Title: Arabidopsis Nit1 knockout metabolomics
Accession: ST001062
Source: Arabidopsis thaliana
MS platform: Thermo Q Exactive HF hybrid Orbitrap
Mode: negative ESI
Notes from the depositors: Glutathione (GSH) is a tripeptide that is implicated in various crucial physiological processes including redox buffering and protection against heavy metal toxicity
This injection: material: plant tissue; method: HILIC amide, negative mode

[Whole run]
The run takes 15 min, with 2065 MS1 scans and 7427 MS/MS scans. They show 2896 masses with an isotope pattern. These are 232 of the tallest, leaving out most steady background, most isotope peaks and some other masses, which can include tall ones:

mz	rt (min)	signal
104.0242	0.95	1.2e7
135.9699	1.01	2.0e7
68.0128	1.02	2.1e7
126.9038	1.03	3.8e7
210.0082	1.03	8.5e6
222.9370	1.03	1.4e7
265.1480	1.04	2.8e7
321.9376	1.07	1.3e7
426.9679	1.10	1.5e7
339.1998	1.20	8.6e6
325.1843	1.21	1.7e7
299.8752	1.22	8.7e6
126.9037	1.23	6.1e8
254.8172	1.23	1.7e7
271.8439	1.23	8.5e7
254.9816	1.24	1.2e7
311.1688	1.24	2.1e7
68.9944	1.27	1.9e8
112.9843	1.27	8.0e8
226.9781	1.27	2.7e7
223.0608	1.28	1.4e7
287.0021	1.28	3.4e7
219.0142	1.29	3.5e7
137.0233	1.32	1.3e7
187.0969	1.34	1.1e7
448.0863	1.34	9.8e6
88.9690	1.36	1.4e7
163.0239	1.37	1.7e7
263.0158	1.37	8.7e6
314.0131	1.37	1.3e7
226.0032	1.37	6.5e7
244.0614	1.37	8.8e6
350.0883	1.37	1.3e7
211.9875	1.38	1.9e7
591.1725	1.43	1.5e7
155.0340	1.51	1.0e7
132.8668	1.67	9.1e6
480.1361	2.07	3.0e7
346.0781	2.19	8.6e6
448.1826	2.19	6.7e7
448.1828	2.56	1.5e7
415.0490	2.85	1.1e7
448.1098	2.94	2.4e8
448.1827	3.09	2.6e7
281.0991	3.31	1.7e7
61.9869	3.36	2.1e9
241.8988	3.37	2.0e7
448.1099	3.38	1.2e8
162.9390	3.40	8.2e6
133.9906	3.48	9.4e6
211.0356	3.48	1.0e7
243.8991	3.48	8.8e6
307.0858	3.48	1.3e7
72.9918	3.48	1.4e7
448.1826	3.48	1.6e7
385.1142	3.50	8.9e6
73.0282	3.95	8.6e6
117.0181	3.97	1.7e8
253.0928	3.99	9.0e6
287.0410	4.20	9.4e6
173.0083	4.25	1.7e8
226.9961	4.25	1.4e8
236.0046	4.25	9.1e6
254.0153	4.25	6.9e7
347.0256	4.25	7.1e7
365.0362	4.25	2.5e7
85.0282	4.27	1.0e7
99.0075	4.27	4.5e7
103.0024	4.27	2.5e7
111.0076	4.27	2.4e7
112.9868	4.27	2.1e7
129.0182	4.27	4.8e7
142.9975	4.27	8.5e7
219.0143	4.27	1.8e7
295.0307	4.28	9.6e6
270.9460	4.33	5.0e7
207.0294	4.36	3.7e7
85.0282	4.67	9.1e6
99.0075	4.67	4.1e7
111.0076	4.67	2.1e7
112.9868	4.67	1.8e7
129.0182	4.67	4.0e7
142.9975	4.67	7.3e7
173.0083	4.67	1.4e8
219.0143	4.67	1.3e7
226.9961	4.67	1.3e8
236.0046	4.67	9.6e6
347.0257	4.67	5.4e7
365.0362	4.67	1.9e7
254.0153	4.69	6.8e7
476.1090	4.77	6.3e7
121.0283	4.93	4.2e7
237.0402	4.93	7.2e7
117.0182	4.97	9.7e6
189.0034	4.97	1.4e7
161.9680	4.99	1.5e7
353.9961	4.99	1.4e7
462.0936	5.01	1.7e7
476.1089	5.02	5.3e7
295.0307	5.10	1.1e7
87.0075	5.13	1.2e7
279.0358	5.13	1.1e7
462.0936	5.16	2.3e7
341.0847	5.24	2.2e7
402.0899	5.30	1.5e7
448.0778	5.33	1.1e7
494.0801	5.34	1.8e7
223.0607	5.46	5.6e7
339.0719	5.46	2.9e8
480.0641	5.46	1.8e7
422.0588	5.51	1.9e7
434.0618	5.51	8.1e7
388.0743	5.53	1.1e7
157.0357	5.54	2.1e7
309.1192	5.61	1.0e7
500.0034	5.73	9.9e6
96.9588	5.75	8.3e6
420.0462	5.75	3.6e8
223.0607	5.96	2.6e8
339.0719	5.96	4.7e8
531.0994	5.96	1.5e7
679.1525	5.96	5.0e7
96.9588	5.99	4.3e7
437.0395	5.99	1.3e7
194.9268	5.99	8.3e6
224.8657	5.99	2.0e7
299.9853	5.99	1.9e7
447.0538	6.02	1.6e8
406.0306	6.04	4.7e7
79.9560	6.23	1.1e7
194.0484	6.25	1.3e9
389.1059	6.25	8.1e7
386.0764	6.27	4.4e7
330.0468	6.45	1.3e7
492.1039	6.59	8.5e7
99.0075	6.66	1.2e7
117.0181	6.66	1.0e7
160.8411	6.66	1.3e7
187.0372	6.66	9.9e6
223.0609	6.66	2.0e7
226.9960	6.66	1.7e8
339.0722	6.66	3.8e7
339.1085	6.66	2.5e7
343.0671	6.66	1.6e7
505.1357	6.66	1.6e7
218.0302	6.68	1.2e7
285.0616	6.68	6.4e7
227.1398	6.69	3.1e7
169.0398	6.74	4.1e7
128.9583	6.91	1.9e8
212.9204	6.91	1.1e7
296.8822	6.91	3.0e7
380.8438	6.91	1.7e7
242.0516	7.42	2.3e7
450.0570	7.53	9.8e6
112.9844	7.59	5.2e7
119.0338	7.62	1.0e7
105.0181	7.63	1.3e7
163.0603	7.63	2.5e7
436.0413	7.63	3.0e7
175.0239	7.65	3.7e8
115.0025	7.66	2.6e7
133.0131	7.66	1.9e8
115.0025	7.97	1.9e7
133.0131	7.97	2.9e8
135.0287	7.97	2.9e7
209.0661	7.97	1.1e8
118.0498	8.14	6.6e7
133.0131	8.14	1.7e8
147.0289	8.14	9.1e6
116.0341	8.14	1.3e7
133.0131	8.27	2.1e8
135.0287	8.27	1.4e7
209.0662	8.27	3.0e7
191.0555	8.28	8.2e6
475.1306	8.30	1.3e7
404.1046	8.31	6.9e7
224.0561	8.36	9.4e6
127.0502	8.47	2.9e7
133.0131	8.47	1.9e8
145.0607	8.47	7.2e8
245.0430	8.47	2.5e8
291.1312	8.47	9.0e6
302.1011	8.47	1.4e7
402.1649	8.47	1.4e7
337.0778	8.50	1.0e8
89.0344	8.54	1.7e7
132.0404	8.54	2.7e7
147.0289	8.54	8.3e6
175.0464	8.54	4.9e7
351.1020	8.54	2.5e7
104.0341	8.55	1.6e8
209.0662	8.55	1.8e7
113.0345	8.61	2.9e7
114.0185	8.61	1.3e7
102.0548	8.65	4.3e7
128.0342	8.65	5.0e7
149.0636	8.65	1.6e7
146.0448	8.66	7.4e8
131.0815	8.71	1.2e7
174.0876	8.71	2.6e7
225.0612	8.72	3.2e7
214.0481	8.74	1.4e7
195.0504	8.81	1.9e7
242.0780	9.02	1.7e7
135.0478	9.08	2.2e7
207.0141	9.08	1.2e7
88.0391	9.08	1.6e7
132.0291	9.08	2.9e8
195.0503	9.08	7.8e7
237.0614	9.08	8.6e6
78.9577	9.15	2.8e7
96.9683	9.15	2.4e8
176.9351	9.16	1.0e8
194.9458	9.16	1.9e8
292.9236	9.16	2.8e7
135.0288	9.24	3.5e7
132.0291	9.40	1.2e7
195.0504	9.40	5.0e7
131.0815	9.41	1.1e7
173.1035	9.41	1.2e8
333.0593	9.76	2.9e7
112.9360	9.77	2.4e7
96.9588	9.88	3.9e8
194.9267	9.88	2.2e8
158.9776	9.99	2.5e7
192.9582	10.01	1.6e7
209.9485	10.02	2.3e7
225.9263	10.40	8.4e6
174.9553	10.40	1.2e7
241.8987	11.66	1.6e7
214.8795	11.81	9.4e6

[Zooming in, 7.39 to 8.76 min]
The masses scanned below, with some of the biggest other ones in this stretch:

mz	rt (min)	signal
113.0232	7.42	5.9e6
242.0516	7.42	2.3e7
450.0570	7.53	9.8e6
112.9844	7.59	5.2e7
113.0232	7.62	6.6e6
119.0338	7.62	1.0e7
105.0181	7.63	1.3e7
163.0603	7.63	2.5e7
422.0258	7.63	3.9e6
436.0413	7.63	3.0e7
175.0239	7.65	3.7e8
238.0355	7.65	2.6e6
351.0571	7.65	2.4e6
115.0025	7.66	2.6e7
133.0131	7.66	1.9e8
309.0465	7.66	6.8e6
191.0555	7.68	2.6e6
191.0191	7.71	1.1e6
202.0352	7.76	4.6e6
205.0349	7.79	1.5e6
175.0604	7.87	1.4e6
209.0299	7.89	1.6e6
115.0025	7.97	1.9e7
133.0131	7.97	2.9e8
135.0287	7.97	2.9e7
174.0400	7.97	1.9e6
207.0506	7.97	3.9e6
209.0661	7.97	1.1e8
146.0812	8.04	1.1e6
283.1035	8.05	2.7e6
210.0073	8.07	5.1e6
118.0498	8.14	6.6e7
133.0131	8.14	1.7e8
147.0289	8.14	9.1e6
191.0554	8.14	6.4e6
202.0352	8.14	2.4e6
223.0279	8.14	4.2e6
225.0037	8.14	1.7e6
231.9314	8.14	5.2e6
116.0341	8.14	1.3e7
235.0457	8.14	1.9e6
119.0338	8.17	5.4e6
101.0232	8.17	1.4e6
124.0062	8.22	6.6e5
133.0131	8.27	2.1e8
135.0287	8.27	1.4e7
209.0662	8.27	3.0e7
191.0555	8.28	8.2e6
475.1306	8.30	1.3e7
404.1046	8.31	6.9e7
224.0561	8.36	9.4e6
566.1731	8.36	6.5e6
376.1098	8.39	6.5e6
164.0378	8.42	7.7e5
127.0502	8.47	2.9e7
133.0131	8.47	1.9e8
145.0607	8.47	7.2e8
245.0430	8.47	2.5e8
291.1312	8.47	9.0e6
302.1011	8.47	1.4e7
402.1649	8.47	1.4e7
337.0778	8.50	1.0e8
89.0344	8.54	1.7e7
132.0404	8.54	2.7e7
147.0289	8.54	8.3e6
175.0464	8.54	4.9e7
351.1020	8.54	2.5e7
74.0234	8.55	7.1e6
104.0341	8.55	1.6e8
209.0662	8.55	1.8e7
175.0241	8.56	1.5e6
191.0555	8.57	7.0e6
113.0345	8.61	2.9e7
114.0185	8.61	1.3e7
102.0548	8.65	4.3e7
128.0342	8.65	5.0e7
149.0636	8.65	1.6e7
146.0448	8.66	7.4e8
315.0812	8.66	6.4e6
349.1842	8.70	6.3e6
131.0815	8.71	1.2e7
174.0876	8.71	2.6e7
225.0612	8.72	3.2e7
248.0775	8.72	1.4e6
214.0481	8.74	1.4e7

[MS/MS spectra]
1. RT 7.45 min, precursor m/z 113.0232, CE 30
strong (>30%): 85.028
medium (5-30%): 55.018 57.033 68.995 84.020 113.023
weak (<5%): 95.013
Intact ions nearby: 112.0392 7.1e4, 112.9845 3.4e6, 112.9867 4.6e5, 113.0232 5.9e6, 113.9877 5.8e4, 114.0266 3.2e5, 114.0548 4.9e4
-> Ion C5H5O3-, likely [M-H]- of C5H6O3; structure open.
Candidates for C5H6O3 [M-H]-, with the chance of each: 31% CC1=C(O)C(=O)CO1 | 5% 3-hydroxy-2-oxopent-3-enal, CC=C(O)C(=O)C=O | 4% 5-hydroxy-2-oxopent-3-enal, O=CC(=O)C=CCO | 3% CC1=COC(O)C1=O (in silico) | 57% other
Peak assignments: 55.018 = C3H3O- | 57.033 = C3H5O- | 85.028 = C4H5O2- | 95.013 = C5H3O2- | 113.023 = C5H5O3- precursor

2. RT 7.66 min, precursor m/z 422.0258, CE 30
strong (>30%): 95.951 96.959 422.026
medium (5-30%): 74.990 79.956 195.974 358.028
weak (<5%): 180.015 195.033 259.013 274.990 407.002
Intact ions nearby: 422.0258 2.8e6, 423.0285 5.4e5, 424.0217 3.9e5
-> C11H21NO10S3, seen as [M-H]-. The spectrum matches Glucoiberin, C1(SC(CCCS(C)=O)=NOS(=O)(=O)O)OC(CO)C(O)C(O)C1O (MSI level 2).
Peak assignments: 74.990 = C2H3OS- | 96.959 = HO4S- hydrogen sulfate | 180.015 = C5H10NO2S2- | 195.033 = C6H11O5S- | 195.974 = C4H6NO4S2- | 422.026 = C11H20NO10S3- precursor

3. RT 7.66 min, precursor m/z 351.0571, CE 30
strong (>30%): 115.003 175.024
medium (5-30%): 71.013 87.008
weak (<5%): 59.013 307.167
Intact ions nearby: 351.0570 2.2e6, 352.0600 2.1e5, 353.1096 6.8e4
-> Ion formula C12H15O12-; adduct and structure open.
Peak assignments: 59.013 = C2H3O2- | 71.013 = C3H3O2- | 87.008 = C3H3O3- | 115.003 = C4H3O4- | 175.024 = C6H7O6-

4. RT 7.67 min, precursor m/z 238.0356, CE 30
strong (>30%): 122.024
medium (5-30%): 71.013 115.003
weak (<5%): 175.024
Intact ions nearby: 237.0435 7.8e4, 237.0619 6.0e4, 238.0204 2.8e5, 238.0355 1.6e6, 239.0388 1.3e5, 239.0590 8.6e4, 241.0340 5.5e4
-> Ion C10H8NO6-, likely [M-H]- of C10H9NO6; structure open.
Peak assignments: 71.013 = C3H3O2- | 115.003 = C4H3O4- | 122.024 = C6H4NO2-

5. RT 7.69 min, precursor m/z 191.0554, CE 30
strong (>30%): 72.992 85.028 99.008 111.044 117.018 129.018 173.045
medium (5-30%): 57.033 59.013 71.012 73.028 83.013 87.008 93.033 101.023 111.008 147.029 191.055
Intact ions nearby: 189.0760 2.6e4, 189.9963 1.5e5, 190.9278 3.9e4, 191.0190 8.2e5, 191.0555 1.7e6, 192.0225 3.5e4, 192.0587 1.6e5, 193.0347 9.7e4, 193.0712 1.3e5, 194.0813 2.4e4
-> Ion formula C7H11O6-; adduct and structure open.
Peak assignments: 57.033 = C3H5O- | 59.013 = C2H3O2- | 71.012 = C3H3O2- | 72.992 = C2HO3- | 73.028 = C3H5O2- | 83.013 = C4H3O2- | 85.028 = C4H5O2- | 87.008 = C3H3O3- | 93.033 = C6H5O- | 99.008 = C4H3O3- | 101.023 = C4H5O3- | 111.008 = C5H3O3- | 111.044 = C6H7O2- | 117.018 = C4H5O4- | 129.018 = C5H5O4- | 147.029 = C5H7O5- | 173.045 = C7H9O5- | 191.055 = C7H11O6- precursor

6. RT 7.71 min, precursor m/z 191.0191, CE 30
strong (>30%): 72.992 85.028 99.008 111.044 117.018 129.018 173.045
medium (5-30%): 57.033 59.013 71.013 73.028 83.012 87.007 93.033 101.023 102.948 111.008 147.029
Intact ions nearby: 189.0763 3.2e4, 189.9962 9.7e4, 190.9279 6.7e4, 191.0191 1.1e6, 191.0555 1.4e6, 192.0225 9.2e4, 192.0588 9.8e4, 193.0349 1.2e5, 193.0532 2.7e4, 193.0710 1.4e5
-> Ion formula C6H7O7-; adduct and structure open.
Peak assignments: 57.033 = C3H5O- | 59.013 = C2H3O2- | 71.013 = C3H3O2- | 72.992 = C2HO3- | 73.028 = C3H5O2- | 83.012 = C4H3O2- | 85.028 = C4H5O2- | 87.007 = C3H3O3- | 99.008 = C4H3O3- | 101.023 = C4H5O3- | 111.008 = C5H3O3- | 117.018 = C4H5O4- | 129.018 = C5H5O4- | 147.029 = C5H7O5-

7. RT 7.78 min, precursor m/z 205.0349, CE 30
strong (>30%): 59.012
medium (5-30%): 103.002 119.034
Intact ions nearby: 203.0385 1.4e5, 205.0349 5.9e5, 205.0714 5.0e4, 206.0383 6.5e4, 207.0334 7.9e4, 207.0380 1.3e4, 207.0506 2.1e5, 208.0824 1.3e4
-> Ion C7H9O7-, likely [M-H]- of C7H10O7; structure open.
Peak assignments: 59.012 = C2H3O2- | 103.002 = C3H3O4- | 119.034 = C4H7O4-

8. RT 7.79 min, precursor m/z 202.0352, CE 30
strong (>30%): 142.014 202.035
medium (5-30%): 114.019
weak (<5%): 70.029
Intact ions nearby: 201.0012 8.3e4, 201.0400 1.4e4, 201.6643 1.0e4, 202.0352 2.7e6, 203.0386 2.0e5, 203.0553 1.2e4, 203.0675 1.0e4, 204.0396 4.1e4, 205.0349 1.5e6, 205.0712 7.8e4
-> Tentative composition C7H8NO6-.
Peak assignments: 114.019 = C4H4NO3- | 142.014 = C5H4NO4- | 202.035 = C7H8NO6- precursor

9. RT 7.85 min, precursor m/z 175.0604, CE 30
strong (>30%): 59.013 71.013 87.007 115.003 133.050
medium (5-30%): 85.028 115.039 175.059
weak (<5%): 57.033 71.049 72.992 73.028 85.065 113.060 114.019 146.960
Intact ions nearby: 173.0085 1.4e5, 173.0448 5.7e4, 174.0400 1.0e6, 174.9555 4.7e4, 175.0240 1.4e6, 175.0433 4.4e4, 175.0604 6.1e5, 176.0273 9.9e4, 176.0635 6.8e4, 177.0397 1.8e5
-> Ion formula C7H11O5-; adduct and structure open.
Peak assignments: 59.013 = C2H3O2- | 71.013 = C3H3O2- | 71.049 = C4H7O- | 85.028 = C4H5O2- | 87.007 = C3H3O3- | 115.003 = C4H3O4- | 115.039 = C5H7O3- | 133.050 = C5H9O4- | 175.059 = C7H11O5- precursor

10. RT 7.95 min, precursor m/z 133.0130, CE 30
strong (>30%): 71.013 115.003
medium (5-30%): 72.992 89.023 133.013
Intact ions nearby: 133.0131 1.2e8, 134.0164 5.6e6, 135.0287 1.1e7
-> Ion formula C4H5O5-; adduct and structure open.
Peak assignments: 71.013 = C3H3O2- | 72.992 = C2HO3- | 89.023 = C3H5O3- | 115.003 = C4H3O4- | 133.013 = C4H5O5- precursor

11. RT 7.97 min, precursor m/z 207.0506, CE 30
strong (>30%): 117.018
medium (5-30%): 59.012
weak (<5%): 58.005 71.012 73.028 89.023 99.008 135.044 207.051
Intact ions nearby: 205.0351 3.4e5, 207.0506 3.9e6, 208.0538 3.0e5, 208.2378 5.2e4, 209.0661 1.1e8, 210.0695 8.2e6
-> Ion formula C7H11O7-; adduct and structure open.
Peak assignments: 59.012 = C2H3O2- | 71.012 = C3H3O2- | 89.023 = C3H5O3- | 117.018 = C4H5O4- | 207.051 = C7H11O7- precursor

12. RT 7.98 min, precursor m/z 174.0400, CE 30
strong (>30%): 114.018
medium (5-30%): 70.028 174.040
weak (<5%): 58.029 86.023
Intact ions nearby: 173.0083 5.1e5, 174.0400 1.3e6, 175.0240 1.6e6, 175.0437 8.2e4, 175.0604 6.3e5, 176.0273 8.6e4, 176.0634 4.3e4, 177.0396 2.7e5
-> Ion formula C6H8NO5-; adduct and structure open.
Peak assignments: 70.028 = C3H4NO- | 114.018 = C4H4NO3- | 174.040 = C6H8NO5- precursor

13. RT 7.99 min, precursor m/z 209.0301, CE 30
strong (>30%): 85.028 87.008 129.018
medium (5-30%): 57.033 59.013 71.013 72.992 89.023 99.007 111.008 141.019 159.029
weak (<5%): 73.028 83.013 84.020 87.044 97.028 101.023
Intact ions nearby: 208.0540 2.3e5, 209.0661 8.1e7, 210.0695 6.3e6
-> Ion formula C6H9O8-; adduct and structure open.
Peak assignments: 57.033 = C3H5O- | 59.013 = C2H3O2- | 71.013 = C3H3O2- | 72.992 = C2HO3- | 85.028 = C4H5O2- | 87.008 = C3H3O3- | 89.023 = C3H5O3- | 97.028 = C5H5O2- | 99.007 = C4H3O3- | 111.008 = C5H3O3- | 129.018 = C5H5O4-

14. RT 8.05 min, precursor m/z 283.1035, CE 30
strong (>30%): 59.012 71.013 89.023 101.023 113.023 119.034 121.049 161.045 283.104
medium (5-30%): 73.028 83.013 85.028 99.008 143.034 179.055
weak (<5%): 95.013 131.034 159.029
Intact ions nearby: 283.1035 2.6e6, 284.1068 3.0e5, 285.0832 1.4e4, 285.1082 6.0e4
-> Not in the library, but it fragments like Trehalose (OCC1OC(OC2OC(CO)C(O)C(O)C2O)C(O)C(O)C1O) offset by -58.0055 = -C2H2O2. (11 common, 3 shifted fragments) Ion C10H19O9-, neutral C10H20O9.
Peak assignments: 59.012 = C2H3O2- | 71.013 = C3H3O2- | 73.028 = C3H5O2- | 83.013 = C4H3O2- | 85.028 = C4H5O2- | 89.023 = C3H5O3- | 95.013 = C5H3O2- | 99.008 = C4H3O3- | 101.023 = C4H5O3- | 113.023 = C5H5O3- | 119.034 = C4H7O4- | 121.049 = C4H9O4- | 131.034 = C5H7O4- | 143.034 = C6H7O4- | 161.045 = C6H9O5- | 179.055 = C6H11O6- | 283.104 = C10H19O9- precursor

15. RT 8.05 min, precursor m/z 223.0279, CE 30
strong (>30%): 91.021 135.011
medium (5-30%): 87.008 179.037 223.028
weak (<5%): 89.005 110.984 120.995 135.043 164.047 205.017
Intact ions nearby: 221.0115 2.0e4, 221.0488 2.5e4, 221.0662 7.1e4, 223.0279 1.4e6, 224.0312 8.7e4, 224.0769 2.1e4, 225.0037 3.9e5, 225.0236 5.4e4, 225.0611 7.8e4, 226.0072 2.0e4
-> Ion C7H11O6S-, likely [M-H]- of C7H12O6S; structure open.
Candidates for C7H12O6S [M-H]-, with the chance of each: 14% O=C(O)C(O)CCSCC(O)C(=O)O (in silico) | 86% other
Peak assignments: 87.008 = C3H3O3- | 89.005 = C3H5OS- | 91.021 = C3H7OS- | 135.011 = C4H7O3S- | 179.037 = C6H11O4S- | 223.028 = C7H11O6S- precursor

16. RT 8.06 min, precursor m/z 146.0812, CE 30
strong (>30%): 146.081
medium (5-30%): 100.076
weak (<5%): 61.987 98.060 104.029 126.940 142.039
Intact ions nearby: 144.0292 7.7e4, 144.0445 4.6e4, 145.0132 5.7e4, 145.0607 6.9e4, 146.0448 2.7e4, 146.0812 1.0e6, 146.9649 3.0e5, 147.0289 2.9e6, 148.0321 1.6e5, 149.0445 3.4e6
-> Ion formula C6H12NO3-; adduct and structure open.
Peak assignments: 98.060 = C5H8NO- | 100.076 = C5H10NO- | 146.081 = C6H12NO3- precursor

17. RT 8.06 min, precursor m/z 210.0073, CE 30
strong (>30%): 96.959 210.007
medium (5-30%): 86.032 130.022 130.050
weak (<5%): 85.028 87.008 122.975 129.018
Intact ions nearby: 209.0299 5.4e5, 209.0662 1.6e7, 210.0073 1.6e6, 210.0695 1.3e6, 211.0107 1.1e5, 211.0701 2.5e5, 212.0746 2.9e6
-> Ion C5H8NO6S-, likely [M-H]- of C5H9NO6S; structure open.
Peak assignments: 96.959 = HO4S- | 122.975 = C2H3O4S- | 130.050 = C5H8NO3- | 210.007 = C5H8NO6S- precursor

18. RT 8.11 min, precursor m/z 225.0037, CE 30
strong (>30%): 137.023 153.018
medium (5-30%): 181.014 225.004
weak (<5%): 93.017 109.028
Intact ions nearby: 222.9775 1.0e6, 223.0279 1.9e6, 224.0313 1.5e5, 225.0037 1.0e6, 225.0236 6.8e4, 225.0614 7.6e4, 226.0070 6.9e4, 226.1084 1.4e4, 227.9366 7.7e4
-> Ion formula C9H5O7-; adduct and structure open.
Peak assignments: 137.023 = C7H5O3- | 153.018 = C7H5O4- | 181.014 = C8H5O5- | 225.004 = C9H5O7- precursor

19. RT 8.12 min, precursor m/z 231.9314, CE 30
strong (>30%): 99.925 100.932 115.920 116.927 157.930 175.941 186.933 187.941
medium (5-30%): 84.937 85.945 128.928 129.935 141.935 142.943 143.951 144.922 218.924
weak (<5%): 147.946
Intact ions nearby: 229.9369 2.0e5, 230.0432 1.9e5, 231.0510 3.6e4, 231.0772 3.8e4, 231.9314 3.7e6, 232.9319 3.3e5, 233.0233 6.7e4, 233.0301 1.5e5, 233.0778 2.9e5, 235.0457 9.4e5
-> Likely inorganic or metal-containing ion.

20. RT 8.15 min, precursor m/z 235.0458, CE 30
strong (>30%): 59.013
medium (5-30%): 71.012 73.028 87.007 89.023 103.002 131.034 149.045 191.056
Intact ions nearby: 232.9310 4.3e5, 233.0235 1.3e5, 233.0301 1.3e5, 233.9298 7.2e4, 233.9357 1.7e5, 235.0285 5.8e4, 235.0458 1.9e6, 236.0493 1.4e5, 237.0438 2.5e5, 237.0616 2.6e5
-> Ion C8H11O8-, likely [M-H]- of C8H12O8; structure open.
Peak assignments: 59.013 = C2H3O2- | 71.012 = C3H3O2- | 73.028 = C3H5O2- | 87.007 = C3H3O3- | 89.023 = C3H5O3- | 103.002 = C3H3O4- | 131.034 = C5H7O4- | 149.045 = C5H9O5-

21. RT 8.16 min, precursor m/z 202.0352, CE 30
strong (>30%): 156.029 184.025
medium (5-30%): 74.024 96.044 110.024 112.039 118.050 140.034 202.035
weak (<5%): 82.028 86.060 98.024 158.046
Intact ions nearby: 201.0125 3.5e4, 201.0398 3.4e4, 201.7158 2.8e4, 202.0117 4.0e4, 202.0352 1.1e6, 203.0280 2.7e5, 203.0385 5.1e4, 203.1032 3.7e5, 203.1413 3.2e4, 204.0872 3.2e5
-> Ion formula C7H8NO6-; adduct and structure open.
Peak assignments: 74.024 = C2H4NO2- | 82.028 = C4H4NO- | 86.060 = C4H8NO- | 96.044 = C5H6NO- | 110.024 = C5H4NO2- | 112.039 = C5H6NO2- | 118.050 = C4H8NO3- | 140.034 = C6H6NO3- | 156.029 = C6H6NO4- | 184.025 = C7H6NO5- | 202.035 = C7H8NO6- precursor

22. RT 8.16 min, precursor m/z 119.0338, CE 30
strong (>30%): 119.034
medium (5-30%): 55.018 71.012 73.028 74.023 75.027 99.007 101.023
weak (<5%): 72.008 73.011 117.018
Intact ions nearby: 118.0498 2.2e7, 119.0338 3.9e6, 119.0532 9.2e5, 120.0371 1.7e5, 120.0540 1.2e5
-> Ion formula C4H7O4-; adduct and structure open.
Peak assignments: 55.018 = C3H3O- | 71.012 = C3H3O2- | 73.028 = C3H5O2- | 101.023 = C4H5O3- | 119.034 = C4H7O4- precursor

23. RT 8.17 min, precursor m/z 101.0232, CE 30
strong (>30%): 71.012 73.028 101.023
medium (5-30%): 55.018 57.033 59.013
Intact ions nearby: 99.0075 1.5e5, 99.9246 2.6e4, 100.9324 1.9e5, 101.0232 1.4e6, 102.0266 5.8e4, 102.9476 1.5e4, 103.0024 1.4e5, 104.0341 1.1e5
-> Ion formula C4H5O3-; adduct and structure open.
Peak assignments: 55.018 = C3H3O- | 57.033 = C3H5O- | 59.013 = C2H3O2- | 71.012 = C3H3O2- | 73.028 = C3H5O2- | 101.023 = C4H5O3- precursor

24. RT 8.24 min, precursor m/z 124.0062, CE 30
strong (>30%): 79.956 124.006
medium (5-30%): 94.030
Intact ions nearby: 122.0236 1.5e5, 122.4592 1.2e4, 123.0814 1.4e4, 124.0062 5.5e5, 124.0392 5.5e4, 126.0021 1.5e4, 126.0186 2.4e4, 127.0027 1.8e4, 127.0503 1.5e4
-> Taurine, NCCS(=O)(=O)O; C2H7NO3S, [M-H]-. No standard was run.
Candidates for C2H7NO3S [M-H]-, with the chance of each: 93% Taurine, NCCS(=O)(=O)O | 4% dimethylsulfamic acid, CN(C)S(=O)(=O)O | 3% other

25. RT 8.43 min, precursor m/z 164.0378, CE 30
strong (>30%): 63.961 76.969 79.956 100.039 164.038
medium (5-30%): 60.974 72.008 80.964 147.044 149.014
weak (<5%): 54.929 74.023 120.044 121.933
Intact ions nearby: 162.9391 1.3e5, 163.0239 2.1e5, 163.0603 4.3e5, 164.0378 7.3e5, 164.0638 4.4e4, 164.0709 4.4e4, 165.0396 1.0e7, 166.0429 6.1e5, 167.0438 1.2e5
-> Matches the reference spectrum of Methionine sulfoxide. Formula C5H11NO3S, ion [M-H]-, structure CS(=O)CCC(N)C(=O)O. No standard was run, so an isomer is possible.
Peak assignments: 60.974 = CHOS- | 72.008 = C2H2NO2- | 76.969 = CHO2S- | 80.964 = HO3S- | 100.039 = C4H6NO2- | 164.038 = C5H10NO3S- precursor

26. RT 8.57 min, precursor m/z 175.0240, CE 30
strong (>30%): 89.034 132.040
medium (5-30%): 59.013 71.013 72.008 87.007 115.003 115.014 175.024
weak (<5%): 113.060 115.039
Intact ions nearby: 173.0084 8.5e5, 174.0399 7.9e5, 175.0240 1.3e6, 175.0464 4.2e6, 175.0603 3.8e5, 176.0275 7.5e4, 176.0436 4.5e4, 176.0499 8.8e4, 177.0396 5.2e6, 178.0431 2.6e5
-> Tentative composition C6H7O6-. May be an in-source fragment. Some main peaks are unassigned, so the spectrum may be mixed. The spectrum may be mixed.

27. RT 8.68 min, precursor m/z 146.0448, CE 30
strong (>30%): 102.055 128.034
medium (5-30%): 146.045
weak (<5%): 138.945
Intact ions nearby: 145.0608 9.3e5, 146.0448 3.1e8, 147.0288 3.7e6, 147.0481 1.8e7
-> Ion C5H8NO4-, likely [M-H]- of C5H9NO4; structure open.
Candidates for C5H9NO4 [M-H]-, with the chance of each: 11% glutamic acid, NC(CCC(=O)O)C(=O)O | 4% threo-beta-Methylaspartic acid, CC(C(=O)O)C(N)C(=O)O | 4% 3-Aminopentanedioic acid, NC(CC(=O)O)CC(=O)O | 81% other
Peak assignments: 102.055 = C4H8NO2- | 128.034 = C5H6NO3- | 146.045 = C5H8NO4- precursor

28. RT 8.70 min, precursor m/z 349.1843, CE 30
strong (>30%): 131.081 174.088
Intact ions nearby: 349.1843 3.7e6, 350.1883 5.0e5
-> Ion formula C12H25N6O6-; adduct and structure open.
Peak assignments: 131.081 = C5H11N2O2- | 174.088 = C6H12N3O3-

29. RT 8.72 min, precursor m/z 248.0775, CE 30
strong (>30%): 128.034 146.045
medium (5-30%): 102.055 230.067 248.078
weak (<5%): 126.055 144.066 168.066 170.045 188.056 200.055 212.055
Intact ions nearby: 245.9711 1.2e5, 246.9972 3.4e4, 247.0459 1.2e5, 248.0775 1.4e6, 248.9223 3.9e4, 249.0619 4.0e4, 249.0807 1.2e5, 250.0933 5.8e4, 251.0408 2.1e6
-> Ion C9H14NO7-, likely [M-H]- of C9H15NO7; structure open.
Candidates for C9H15NO7 [M-H]-, with the chance of each: 19% O=C(O)CCC(NC(=O)CC(O)CO)C(=O)O (in silico) | 81% other
Peak assignments: 102.055 = C4H8NO2- | 128.034 = C5H6NO3- | 146.045 = C5H8NO4- | 200.055 = C8H10NO5- | 230.067 = C9H12NO6- | 248.078 = C9H14NO7- precursor

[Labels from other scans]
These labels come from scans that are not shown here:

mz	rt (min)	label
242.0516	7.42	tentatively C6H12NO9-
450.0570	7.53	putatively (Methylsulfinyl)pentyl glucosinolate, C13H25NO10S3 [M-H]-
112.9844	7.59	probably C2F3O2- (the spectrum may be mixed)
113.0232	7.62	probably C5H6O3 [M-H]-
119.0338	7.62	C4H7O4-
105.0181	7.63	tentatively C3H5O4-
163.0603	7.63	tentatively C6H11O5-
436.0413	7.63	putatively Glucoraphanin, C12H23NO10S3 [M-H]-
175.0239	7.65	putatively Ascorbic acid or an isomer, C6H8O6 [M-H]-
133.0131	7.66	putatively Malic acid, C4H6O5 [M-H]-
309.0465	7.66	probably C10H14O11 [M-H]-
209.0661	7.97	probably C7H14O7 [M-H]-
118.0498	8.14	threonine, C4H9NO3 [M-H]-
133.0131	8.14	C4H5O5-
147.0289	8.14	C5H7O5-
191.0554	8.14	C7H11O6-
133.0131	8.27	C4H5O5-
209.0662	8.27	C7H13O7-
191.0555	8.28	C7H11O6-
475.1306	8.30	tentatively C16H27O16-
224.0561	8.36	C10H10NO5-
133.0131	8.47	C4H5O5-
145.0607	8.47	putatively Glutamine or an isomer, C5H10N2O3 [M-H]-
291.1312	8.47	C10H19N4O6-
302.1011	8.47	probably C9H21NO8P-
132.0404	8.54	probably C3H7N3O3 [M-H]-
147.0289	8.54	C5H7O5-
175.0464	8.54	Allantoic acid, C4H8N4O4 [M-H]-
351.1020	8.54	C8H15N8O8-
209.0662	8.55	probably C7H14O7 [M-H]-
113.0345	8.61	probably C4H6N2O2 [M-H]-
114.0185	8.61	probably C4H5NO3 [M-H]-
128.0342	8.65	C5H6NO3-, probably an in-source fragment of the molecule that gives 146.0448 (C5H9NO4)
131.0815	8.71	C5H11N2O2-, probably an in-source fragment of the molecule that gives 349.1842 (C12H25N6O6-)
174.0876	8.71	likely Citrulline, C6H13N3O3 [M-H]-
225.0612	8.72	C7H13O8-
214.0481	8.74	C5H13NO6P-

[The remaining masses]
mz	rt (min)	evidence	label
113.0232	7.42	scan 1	probably C5H6O3 [M-H]-
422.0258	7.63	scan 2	putatively Glucoiberin, C11H21NO10S3 [M-H]-
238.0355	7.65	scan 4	probably C10H9NO6 [M-H]-
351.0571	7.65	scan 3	C12H15O12-
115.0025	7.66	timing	probably [M-H-H2O]- of the molecule that gives 133.0131 (putatively Malic acid)
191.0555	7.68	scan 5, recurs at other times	C7H11O6- (perhaps background, or a peak's tail)
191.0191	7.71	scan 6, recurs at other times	C6H7O7- (perhaps background, or a peak's tail)
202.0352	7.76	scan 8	tentatively C7H8NO6-
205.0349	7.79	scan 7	probably C7H10O7 [M-H]-
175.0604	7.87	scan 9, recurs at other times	C7H11O5- (perhaps background, or a peak's tail)
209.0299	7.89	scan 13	C6H9O8-
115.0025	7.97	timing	probably an in-source fragment of the molecule that gives 133.0131 (C4H5O5-)
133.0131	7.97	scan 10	C4H5O5-
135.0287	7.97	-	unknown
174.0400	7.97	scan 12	C6H8NO5-
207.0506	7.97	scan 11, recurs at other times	C7H11O7- (perhaps background, or a peak's tail)
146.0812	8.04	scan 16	C6H12NO3-
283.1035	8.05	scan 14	C10H19O9-
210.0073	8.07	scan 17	probably C5H9NO6S [M-H]-
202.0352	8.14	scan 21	C7H8NO6-
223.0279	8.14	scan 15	probably C7H12O6S [M-H]-
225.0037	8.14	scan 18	C9H5O7-
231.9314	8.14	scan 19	probably an inorganic or metal-containing ion
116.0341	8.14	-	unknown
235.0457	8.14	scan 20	probably C8H12O8 [M-H]-
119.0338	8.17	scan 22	C4H7O4-
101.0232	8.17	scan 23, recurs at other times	C4H5O3- (perhaps background, or a peak's tail)
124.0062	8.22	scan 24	Taurine, C2H7NO3S [M-H]-
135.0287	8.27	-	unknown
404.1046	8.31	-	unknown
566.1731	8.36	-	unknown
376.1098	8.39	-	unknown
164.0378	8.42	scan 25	putatively Methionine sulfoxide, C5H11NO3S [M-H]-
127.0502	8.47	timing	probably [M-H-H2O]- of the molecule that gives 145.0607 (putatively Glutamine or an isomer)
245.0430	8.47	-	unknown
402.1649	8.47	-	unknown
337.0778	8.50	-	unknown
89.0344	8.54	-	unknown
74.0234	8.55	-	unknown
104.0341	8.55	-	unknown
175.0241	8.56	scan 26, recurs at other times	tentatively C6H7O6- (the spectrum may be mixed) (perhaps background, or a peak's tail)
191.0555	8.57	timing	probably [M-H-H2O]- of the molecule that gives 209.0662 (C7H14O7)
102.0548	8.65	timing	probably an in-source fragment of the molecule that gives 146.0448 (C5H9NO4)
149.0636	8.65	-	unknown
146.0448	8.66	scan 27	probably C5H9NO4 [M-H]-
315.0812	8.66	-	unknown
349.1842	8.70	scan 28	C12H25N6O6-
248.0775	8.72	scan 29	probably C9H15NO7 [M-H]-

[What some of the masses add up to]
- At 7.66 min, 2 masses probably come from one molecule, putatively Malic acid (C4H6O5): 133.0131 [M-H]- and 115.0025 [M-H-H2O]-.
- At 8.47 min, 2 masses probably come from one molecule, putatively Glutamine or an isomer (C5H10N2O3): 145.0607 [M-H]- and 127.0502 [M-H-H2O]-.
- At 8.55 min, 2 masses probably come from one molecule, C7H14O7: 209.0662 [M-H]- and 191.0555 [M-H-H2O]-.
- At 8.66 min, 3 masses probably come from one molecule, C5H9NO4: 146.0448 [M-H]-, 102.0548 fragment and 128.0342 fragment.